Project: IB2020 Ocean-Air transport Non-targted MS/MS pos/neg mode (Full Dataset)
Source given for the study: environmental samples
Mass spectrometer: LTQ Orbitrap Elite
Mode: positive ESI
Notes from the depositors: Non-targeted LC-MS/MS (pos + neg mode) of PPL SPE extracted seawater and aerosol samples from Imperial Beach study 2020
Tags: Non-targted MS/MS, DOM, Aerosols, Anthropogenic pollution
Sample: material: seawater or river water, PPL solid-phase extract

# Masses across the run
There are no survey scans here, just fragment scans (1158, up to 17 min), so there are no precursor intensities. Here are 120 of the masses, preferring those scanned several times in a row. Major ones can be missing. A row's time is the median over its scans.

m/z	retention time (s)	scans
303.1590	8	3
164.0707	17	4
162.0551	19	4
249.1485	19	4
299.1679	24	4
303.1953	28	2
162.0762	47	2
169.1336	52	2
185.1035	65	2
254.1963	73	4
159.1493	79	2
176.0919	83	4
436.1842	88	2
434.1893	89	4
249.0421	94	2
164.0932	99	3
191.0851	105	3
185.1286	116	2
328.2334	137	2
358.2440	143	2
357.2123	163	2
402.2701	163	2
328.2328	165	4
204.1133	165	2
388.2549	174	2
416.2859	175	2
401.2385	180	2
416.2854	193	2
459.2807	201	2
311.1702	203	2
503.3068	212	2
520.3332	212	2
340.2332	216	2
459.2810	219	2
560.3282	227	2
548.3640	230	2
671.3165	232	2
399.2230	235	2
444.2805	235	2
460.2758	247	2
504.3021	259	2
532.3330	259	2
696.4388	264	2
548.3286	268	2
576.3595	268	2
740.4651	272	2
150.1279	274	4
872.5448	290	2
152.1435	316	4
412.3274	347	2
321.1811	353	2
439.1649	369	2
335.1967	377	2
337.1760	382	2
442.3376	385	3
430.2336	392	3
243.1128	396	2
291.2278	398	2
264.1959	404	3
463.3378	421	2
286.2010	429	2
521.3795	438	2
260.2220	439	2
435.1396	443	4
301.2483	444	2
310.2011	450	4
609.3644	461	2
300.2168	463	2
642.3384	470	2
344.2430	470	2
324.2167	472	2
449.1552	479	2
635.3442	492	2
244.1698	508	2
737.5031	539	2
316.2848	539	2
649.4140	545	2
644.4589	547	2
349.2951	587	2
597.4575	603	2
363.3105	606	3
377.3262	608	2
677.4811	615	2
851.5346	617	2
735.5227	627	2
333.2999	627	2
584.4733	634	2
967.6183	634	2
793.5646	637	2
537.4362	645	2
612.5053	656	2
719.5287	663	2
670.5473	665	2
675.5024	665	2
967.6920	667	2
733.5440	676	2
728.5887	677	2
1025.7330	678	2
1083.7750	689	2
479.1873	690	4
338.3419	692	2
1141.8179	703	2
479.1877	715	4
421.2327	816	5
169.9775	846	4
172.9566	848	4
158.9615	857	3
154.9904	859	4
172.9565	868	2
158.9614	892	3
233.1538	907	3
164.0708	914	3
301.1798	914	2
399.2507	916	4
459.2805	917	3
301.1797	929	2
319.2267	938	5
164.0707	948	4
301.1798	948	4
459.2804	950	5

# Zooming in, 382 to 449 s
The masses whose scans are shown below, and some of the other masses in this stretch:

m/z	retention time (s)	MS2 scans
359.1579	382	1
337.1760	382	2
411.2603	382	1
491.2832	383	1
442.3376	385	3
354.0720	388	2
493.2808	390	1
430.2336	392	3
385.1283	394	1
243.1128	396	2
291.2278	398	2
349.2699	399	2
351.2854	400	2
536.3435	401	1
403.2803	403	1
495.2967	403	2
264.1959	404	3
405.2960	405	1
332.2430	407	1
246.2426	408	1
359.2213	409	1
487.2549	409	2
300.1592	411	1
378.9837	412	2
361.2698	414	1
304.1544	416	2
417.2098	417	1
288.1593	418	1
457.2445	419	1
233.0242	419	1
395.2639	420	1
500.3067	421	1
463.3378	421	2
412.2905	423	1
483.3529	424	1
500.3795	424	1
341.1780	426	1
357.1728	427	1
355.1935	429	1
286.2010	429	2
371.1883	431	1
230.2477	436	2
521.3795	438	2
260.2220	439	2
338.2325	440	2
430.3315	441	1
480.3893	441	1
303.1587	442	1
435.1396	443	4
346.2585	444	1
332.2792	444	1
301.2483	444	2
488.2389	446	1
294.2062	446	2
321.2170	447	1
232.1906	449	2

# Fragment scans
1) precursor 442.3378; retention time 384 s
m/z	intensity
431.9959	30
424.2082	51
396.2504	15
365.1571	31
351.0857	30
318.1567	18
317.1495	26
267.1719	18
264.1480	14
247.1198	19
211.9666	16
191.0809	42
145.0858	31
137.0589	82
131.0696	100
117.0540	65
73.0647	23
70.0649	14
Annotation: Tentatively PPG (7), CC(O)COC(C)COC(C)COC(C)COC(C)COC(C)COC(C)CO (C21H44O8, [M+NH4]+). A better scan would help confirm this. (p = 0.60).
Peak formulas, by exact mass: 145.0858 = C7H13O3+ | 137.0589 = C8H9O2+ | 131.0696 = C6H11O3+ | 117.0540 = C5H9O3+ | 73.0647 = C4H9O+
Chance of each structure for C21H44O8 [M+NH4]+: PPG (7), CC(O)COC(C)COC(C)COC(C)COC(C)COC(C)COC(C)CO, p=0.60 | something else, p=0.40

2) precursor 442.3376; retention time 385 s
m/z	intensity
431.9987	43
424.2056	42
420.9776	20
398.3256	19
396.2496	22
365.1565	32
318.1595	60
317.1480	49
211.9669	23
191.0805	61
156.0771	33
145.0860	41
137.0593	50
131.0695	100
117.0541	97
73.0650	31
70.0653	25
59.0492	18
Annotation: Tentative composition C21H48NO8+. A better scan would help confirm this.

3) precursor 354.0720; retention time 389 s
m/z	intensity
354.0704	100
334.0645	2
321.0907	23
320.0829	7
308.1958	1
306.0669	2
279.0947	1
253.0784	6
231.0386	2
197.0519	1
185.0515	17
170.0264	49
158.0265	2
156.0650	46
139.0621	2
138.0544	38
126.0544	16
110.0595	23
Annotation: Formula C15H13F2N3O3S, ion [M+H]+. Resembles 4'-O-Demethyl pantoprazole sulfide (COc1c(CSc2nc3ccc(OC(F)F)cc3[nH]2)[nH]ccc1=O) but not peak for peak; possibly an isomer.
Peak formulas, by exact mass: 354.0704 = C15H14F2N3O3S+ precursor | 321.0907 = C15H13F2N3O3+• | 320.0829 = C15H12F2N3O3+ (loss of H2S) | 306.0669 = C14H10F2N3O3+ (loss of CH4S) | 185.0515 = C8H7F2N2O+ | 170.0264 = C7H8NO2S+ | 138.0544 = C7H8NO2+ | 126.0544 = C6H8NO2+ | 110.0595 = C6H8NO+

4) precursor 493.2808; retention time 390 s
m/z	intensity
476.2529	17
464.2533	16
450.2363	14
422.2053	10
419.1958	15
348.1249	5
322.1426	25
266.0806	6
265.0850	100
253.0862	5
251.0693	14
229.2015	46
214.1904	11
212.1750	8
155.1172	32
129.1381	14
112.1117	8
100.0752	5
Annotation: C28H37N4O4+; most likely C28H36N4O4 as [M+H]+. No structure assigned. (p = 0.93).
Peak formulas, by exact mass: 476.2529 = C28H34N3O4+ (loss of NH3) | 464.2533 = C27H34N3O4+ (loss of CH3N) | 450.2363 = C26H32N3O4+ (loss of C2H5N) | 422.2053 = C24H28N3O4+ (loss of C4H9N) | 419.1958 = C25H27N2O4+ (loss of C3H10N2) | 322.1426 = C20H20NO3+ | 266.0806 = C16H12NO3+ | 265.0850 = C17H13O3+ | 251.0693 = C16H11O3+ | 229.2015 = C11H25N4O+ | 214.1904 = C11H24N3O+ | 212.1750 = C11H22N3O+ | 155.1172 = C8H15N2O+ | 129.1381 = C7H17N2+ | 112.1117 = C7H14N+ | 100.0752 = C5H10NO+
Chance of each structure for C28H36N4O4 [M+H]+: O=C1CC2NCCCNCCCCN(CCCN1)C(=O)C=Cc1ccc(O)c(c1)Oc1ccc2cc1, p=0.18 | O=C1C2c3cc(ccc3OC2c2ccc(O)cc2)C2CC(O)=NCCCN1CCCCNCCCN2, p=0.14 | O=C1CC2NCCCNCCCCN(CCCN1)C(=O)C1c3c(cccc32)OC1c1ccc(O)cc1, p=0.05 | something else, p=0.63

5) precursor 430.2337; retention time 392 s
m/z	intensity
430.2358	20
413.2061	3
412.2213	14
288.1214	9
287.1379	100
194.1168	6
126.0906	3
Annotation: Ion formula C23H32N3O5+; adduct and structure open. (p = 1.00).
Peak formulas, by exact mass: 430.2358 = C23H32N3O5+ precursor | 412.2213 = C23H30N3O4+ (loss of H2O) | 288.1214 = C16H18NO4+ | 287.1379 = C16H19N2O3+ | 194.1168 = C11H16NO2+

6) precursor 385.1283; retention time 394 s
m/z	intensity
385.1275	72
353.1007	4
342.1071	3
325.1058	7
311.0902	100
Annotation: C21H21O7+; most likely C21H20O7 as [M+H]+. No structure assigned. (p = 0.96).
Peak formulas, by exact mass: 385.1275 = C21H21O7+ precursor | 353.1007 = C20H17O6+ (loss of CH4O) | 325.1058 = C19H17O5+ (loss of C2H4O2) | 311.0902 = C18H15O5+ (loss of C3H6O2)

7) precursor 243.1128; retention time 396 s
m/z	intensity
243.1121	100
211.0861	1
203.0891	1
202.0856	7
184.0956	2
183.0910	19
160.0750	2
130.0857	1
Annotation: Ion formula C14H15N2O2+; adduct and structure open. (p = 1.00).
Peak formulas, by exact mass: 243.1121 = C14H15N2O2+ precursor | 211.0861 = C13H11N2O+ (loss of CH4O) | 202.0856 = C12H12NO2+ (loss of C2H3N) | 183.0910 = C12H11N2+ (loss of C2H4O2) | 160.0750 = C10H10NO+ (loss of C4H5NO)

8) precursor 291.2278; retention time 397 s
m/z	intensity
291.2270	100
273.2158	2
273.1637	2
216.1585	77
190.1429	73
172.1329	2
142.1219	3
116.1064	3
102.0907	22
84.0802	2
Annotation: C14H31N2O4+; most likely C14H30N2O4 as [M+H]+. No structure assigned. (p = 0.90).
Peak formulas, by exact mass: 291.2270 = C14H31N2O4+ precursor | 216.1585 = C11H22NO3+ (loss of C3H9NO) | 190.1429 = C9H20NO3+ | 102.0907 = C5H12NO+

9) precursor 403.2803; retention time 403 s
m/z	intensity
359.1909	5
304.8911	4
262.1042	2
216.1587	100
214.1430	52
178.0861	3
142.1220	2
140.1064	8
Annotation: Tentative composition C20H39N2O6+. (p = 0.68).
Peak formulas, by exact mass: 216.1587 = C11H22NO3+ | 214.1430 = C11H20NO3+ | 140.1064 = C8H14NO+
Chance of each structure for C20H38N2O6 [M+H]+: COCCOCC(=O)CCCCCC(N)C(=O)NCCCC(=O)OC(C)(C)C, p=0.20 | something else, p=0.80

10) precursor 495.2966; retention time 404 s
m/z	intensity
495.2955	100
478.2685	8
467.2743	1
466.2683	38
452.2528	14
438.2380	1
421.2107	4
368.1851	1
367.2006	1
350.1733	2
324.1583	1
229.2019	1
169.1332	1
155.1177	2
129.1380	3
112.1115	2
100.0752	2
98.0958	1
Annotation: C28H39N4O4+; most likely C28H38N4O4 as [M+H]+. No structure assigned. (p = 0.95). Class: Macrolactams.
Peak formulas, by exact mass: 495.2955 = C28H39N4O4+ precursor | 478.2685 = C28H36N3O4+ (loss of NH3) | 466.2683 = C27H36N3O4+ (loss of CH3N) | 452.2528 = C26H34N3O4+ (loss of C2H5N) | 421.2107 = C25H29N2O4+ (loss of C3H10N2) | 350.1733 = C22H24NO3+ | 155.1177 = C8H15N2O+ | 129.1380 = C7H17N2+ | 112.1115 = C7H14N+ | 100.0752 = C5H10NO+
Chance of each structure for C28H38N4O4 [M+H]+: O=C1CC2NCCCNCCCCN(CCCN1)C(=O)CCc1ccc(O)c(c1)Oc1ccc2cc1 (in silico), p=0.18 | something else, p=0.82

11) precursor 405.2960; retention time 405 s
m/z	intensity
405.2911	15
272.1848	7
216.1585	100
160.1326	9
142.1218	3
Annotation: Tentative composition C20H41N2O6+. (p = 0.66).
Peak formulas, by exact mass: 405.2911 = C20H41N2O6+ precursor | 272.1848 = C14H26NO4+ | 216.1585 = C11H22NO3+ | 160.1326 = C8H18NO2+

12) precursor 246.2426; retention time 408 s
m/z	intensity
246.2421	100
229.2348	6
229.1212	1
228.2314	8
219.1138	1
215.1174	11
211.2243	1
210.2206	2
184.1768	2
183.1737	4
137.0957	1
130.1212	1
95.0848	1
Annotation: Tentative composition C14H32NO2+.

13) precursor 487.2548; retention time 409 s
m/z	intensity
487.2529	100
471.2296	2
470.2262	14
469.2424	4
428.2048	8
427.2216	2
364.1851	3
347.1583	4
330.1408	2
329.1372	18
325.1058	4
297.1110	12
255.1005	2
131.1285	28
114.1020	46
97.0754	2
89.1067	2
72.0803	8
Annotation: C25H35N4O6+; most likely C25H34N4O6 as [M+H]+. No structure assigned. (p = 0.86).
Peak formulas, by exact mass: 487.2529 = C25H35N4O6+ precursor | 470.2262 = C25H32N3O6+ (loss of NH3) | 469.2424 = C25H33N4O5+ (loss of H2O) | 428.2048 = C24H30NO6+ (loss of CH5N3) | 364.1851 = C18H26N3O5+ | 347.1583 = C18H23N2O5+ | 329.1372 = C19H21O5+ | 325.1058 = C19H17O5+ | 297.1110 = C18H17O4+ | 131.1285 = C5H15N4+ | 114.1020 = C5H12N3+ | 97.0754 = C5H9N2+ | 72.0803 = C4H10N+

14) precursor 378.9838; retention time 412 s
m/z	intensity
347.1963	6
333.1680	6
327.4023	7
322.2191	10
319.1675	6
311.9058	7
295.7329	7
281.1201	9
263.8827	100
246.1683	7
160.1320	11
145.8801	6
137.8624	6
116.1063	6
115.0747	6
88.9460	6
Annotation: Low-mass fragments fit 116.1063 C6H14NO+, 115.0747 C6H11O2+.

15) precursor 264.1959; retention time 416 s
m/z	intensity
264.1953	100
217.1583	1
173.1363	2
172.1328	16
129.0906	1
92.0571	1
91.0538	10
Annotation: Ion formula C16H26NO2+; adduct and structure open. (p = 1.00).
Peak formulas, by exact mass: 264.1953 = C16H26NO2+ precursor | 217.1583 = C15H21O+ (loss of CH5NO) | 172.1328 = C9H18NO2+ (loss of C7H8) | 129.0906 = C7H13O2+ | 91.0538 = C7H7+

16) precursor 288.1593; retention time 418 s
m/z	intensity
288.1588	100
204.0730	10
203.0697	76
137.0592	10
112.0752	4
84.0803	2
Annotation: Ion formula C17H22NO3+; adduct and structure open. (p = 1.00).
Peak formulas, by exact mass: 288.1588 = C17H22NO3+ precursor | 203.0697 = C12H11O3+ (loss of C5H11N) | 137.0592 = C8H9O2+ | 112.0752 = C6H10NO+

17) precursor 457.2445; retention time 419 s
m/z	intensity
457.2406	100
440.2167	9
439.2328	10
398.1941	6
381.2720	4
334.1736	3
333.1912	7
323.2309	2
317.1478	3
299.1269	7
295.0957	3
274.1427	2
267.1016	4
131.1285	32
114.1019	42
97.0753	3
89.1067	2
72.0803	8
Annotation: C24H33N4O5+; most likely C24H32N4O5 as [M+H]+. No structure assigned. (p = 0.95).
Peak formulas, by exact mass: 457.2406 = C24H33N4O5+ precursor | 440.2167 = C24H30N3O5+ (loss of NH3) | 439.2328 = C24H31N4O4+ (loss of H2O) | 398.1941 = C23H28NO5+ (loss of CH5N3) | 334.1736 = C17H24N3O4+ | 333.1912 = C17H25N4O3+ | 317.1478 = C17H21N2O4+ | 299.1269 = C18H19O4+ | 295.0957 = C18H15O4+ | 274.1427 = C16H20NO3+ | 131.1285 = C5H15N4+ | 114.1019 = C5H12N3+ | 97.0753 = C5H9N2+ | 72.0803 = C4H10N+

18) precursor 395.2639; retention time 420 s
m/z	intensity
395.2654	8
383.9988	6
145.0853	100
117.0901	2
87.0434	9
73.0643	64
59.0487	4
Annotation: Tentative composition C19H39O8+. (p = 0.55).
Peak formulas, by exact mass: 395.2654 = C19H39O8+ precursor | 145.0853 = C7H13O3+ | 87.0434 = C4H7O2+ | 73.0643 = C4H9O+ | 59.0487 = C3H7O+

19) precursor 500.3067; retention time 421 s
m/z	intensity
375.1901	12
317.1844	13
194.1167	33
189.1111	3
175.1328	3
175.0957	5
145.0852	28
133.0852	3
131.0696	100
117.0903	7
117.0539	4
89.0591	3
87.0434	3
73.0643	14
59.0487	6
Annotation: Formula candidates: C22H46NO11+ 0.78. Top candidate: [M+NH4]+ of C22H42O11. Under C22H46NO11+: assigned ions: 194.1167 C11H16NO2+, 175.0957 C8H15O4+, 145.0852 C7H13O3+, 131.0696 C6H11O3+, 117.0903 C6H13O2+, 73.0643 C4H9O+, 59.0487 C3H7O+.

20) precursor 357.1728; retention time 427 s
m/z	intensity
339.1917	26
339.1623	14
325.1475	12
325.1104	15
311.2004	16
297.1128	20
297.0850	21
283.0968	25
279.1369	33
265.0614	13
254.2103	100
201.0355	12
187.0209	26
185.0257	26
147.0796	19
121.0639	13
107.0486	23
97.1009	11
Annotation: Low-mass fragments fit 107.0486 C7H7O+, 97.1009 C7H13+.

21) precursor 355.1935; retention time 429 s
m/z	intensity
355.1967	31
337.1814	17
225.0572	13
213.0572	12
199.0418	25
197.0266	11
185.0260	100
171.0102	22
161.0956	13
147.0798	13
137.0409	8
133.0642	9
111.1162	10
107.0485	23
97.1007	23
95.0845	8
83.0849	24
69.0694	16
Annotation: Tentative composition C19H31O4S+. (p = 0.79).
Peak formulas, by exact mass: 337.1814 = C19H29O3S+ (loss of H2O) | 225.0572 = C11H13O3S+ | 213.0572 = C10H13O3S+ | 199.0418 = C9H11O3S+ | 197.0266 = C9H9O3S+ | 185.0260 = C8H9O3S+ | 171.0102 = C7H7O3S+ | 161.0956 = C11H13O+ | 147.0798 = C10H11O+ | 137.0409 = C8H9S+ | 133.0642 = C9H9O+ | 111.1162 = C8H15+ | 107.0485 = C7H7O+ | 97.1007 = C7H13+ | 95.0845 = C7H11+ | 83.0849 = C6H11+ | 69.0694 = C5H9+

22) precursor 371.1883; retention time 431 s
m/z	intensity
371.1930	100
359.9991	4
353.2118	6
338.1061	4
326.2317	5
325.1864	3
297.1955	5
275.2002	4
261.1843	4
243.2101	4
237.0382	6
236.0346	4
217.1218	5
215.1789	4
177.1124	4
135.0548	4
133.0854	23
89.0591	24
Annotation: Low-mass fragments fit 133.0854 C6H13O3+, 89.0591 C4H9O2+.

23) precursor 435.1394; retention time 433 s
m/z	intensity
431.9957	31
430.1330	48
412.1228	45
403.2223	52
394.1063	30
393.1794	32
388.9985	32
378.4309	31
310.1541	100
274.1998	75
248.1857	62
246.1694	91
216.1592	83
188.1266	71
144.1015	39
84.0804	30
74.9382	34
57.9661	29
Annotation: Low-mass fragments fit 144.1015 C7H14NO2+, 84.0804 C5H10N+.

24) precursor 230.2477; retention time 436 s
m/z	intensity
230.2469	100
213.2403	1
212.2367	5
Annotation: C14H32NO+; most likely C14H31NO as [M+H]+. No structure assigned. (p = 0.97).
Peak formulas, by exact mass: 230.2469 = C14H32NO+ precursor | 212.2367 = C14H30N+ (loss of H2O)

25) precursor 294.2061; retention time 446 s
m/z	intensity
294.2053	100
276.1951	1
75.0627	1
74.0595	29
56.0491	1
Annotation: C17H28NO3+; most likely C17H27NO3 as [M+H]+. No structure assigned. (p = 0.98). Class: Prenol lipids.
Peak formulas, by exact mass: 294.2053 = C17H28NO3+ precursor | 74.0595 = C3H8NO+
Chance of each structure for C17H27NO3 [M+H]+: C=C1CCCC2(C)CC3OC(=O)C(CNCCO)C3CC12 (in silico), p=0.16 | something else, p=0.84

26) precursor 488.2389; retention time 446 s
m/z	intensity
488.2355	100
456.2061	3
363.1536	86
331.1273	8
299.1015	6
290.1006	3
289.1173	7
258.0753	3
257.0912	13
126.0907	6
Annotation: Low-mass fragments fit 126.0907 C7H12NO+. Formula candidates: C25H34N3O7+ 0.35.

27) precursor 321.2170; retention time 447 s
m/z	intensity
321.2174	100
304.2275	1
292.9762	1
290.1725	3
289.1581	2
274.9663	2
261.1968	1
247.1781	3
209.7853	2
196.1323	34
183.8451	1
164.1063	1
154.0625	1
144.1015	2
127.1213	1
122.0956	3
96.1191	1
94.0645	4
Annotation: Tentative composition C18H29N2O3+. (p = 0.80).
Peak formulas, by exact mass: 321.2174 = C18H29N2O3+ precursor | 196.1323 = C11H18NO2+ | 144.1015 = C7H14NO2+ | 122.0956 = C8H12N+ | 94.0645 = C6H8N+

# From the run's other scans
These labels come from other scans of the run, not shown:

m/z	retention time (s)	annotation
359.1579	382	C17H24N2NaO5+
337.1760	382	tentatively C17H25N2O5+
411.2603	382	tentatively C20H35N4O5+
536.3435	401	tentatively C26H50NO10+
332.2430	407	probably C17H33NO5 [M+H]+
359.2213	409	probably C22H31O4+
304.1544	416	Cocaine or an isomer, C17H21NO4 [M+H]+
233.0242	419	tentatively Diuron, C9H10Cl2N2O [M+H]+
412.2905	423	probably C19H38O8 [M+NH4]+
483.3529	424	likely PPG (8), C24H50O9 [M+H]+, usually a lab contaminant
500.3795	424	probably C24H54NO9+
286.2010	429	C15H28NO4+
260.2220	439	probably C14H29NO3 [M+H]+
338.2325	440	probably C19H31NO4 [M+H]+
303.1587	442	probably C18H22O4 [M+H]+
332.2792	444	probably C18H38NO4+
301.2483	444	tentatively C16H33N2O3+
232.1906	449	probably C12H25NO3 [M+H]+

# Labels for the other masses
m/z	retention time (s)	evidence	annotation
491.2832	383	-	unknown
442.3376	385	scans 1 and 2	tentatively PPG (7), C21H44O8 [M+NH4]+, usually a lab contaminant
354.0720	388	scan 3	tentatively 4'-O-Demethyl pantoprazole sulfide or an isomer, C15H13F2N3O3S [M+H]+
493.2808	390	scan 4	probably C28H36N4O4 [M+H]+
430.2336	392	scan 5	C23H32N3O5+
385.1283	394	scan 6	probably C21H20O7 [M+H]+
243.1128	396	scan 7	C14H15N2O2+
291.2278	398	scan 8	probably C14H30N2O4 [M+H]+
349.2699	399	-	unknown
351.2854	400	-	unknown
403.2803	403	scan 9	tentatively C20H39N2O6+
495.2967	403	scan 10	probably C28H38N4O4 [M+H]+
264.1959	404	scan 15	C16H26NO2+
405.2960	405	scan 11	tentatively C20H41N2O6+
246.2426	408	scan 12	tentatively C14H32NO2+
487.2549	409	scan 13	probably C25H34N4O6 [M+H]+
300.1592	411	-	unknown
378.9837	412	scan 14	unknown
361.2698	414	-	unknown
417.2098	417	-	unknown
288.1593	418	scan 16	C17H22NO3+
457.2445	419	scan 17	probably C24H32N4O5 [M+H]+
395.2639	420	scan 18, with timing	probably [M+H]+ of the molecule that gives 412.2905 (C19H38O8)
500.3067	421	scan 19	unknown
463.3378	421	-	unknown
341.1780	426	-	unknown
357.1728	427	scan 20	unknown
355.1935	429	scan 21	tentatively C19H31O4S+
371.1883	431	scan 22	unknown
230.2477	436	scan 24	probably C14H31NO [M+H]+
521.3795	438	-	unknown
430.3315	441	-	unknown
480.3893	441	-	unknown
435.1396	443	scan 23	unknown
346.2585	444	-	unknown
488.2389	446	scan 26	unknown
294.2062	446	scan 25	probably C17H27NO3 [M+H]+
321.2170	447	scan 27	tentatively C18H29N2O3+

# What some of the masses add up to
- At 423 s, 2 masses probably come from one molecule, C19H38O8: 412.2905 [M+NH4]+ and 395.2639 [M+H]+.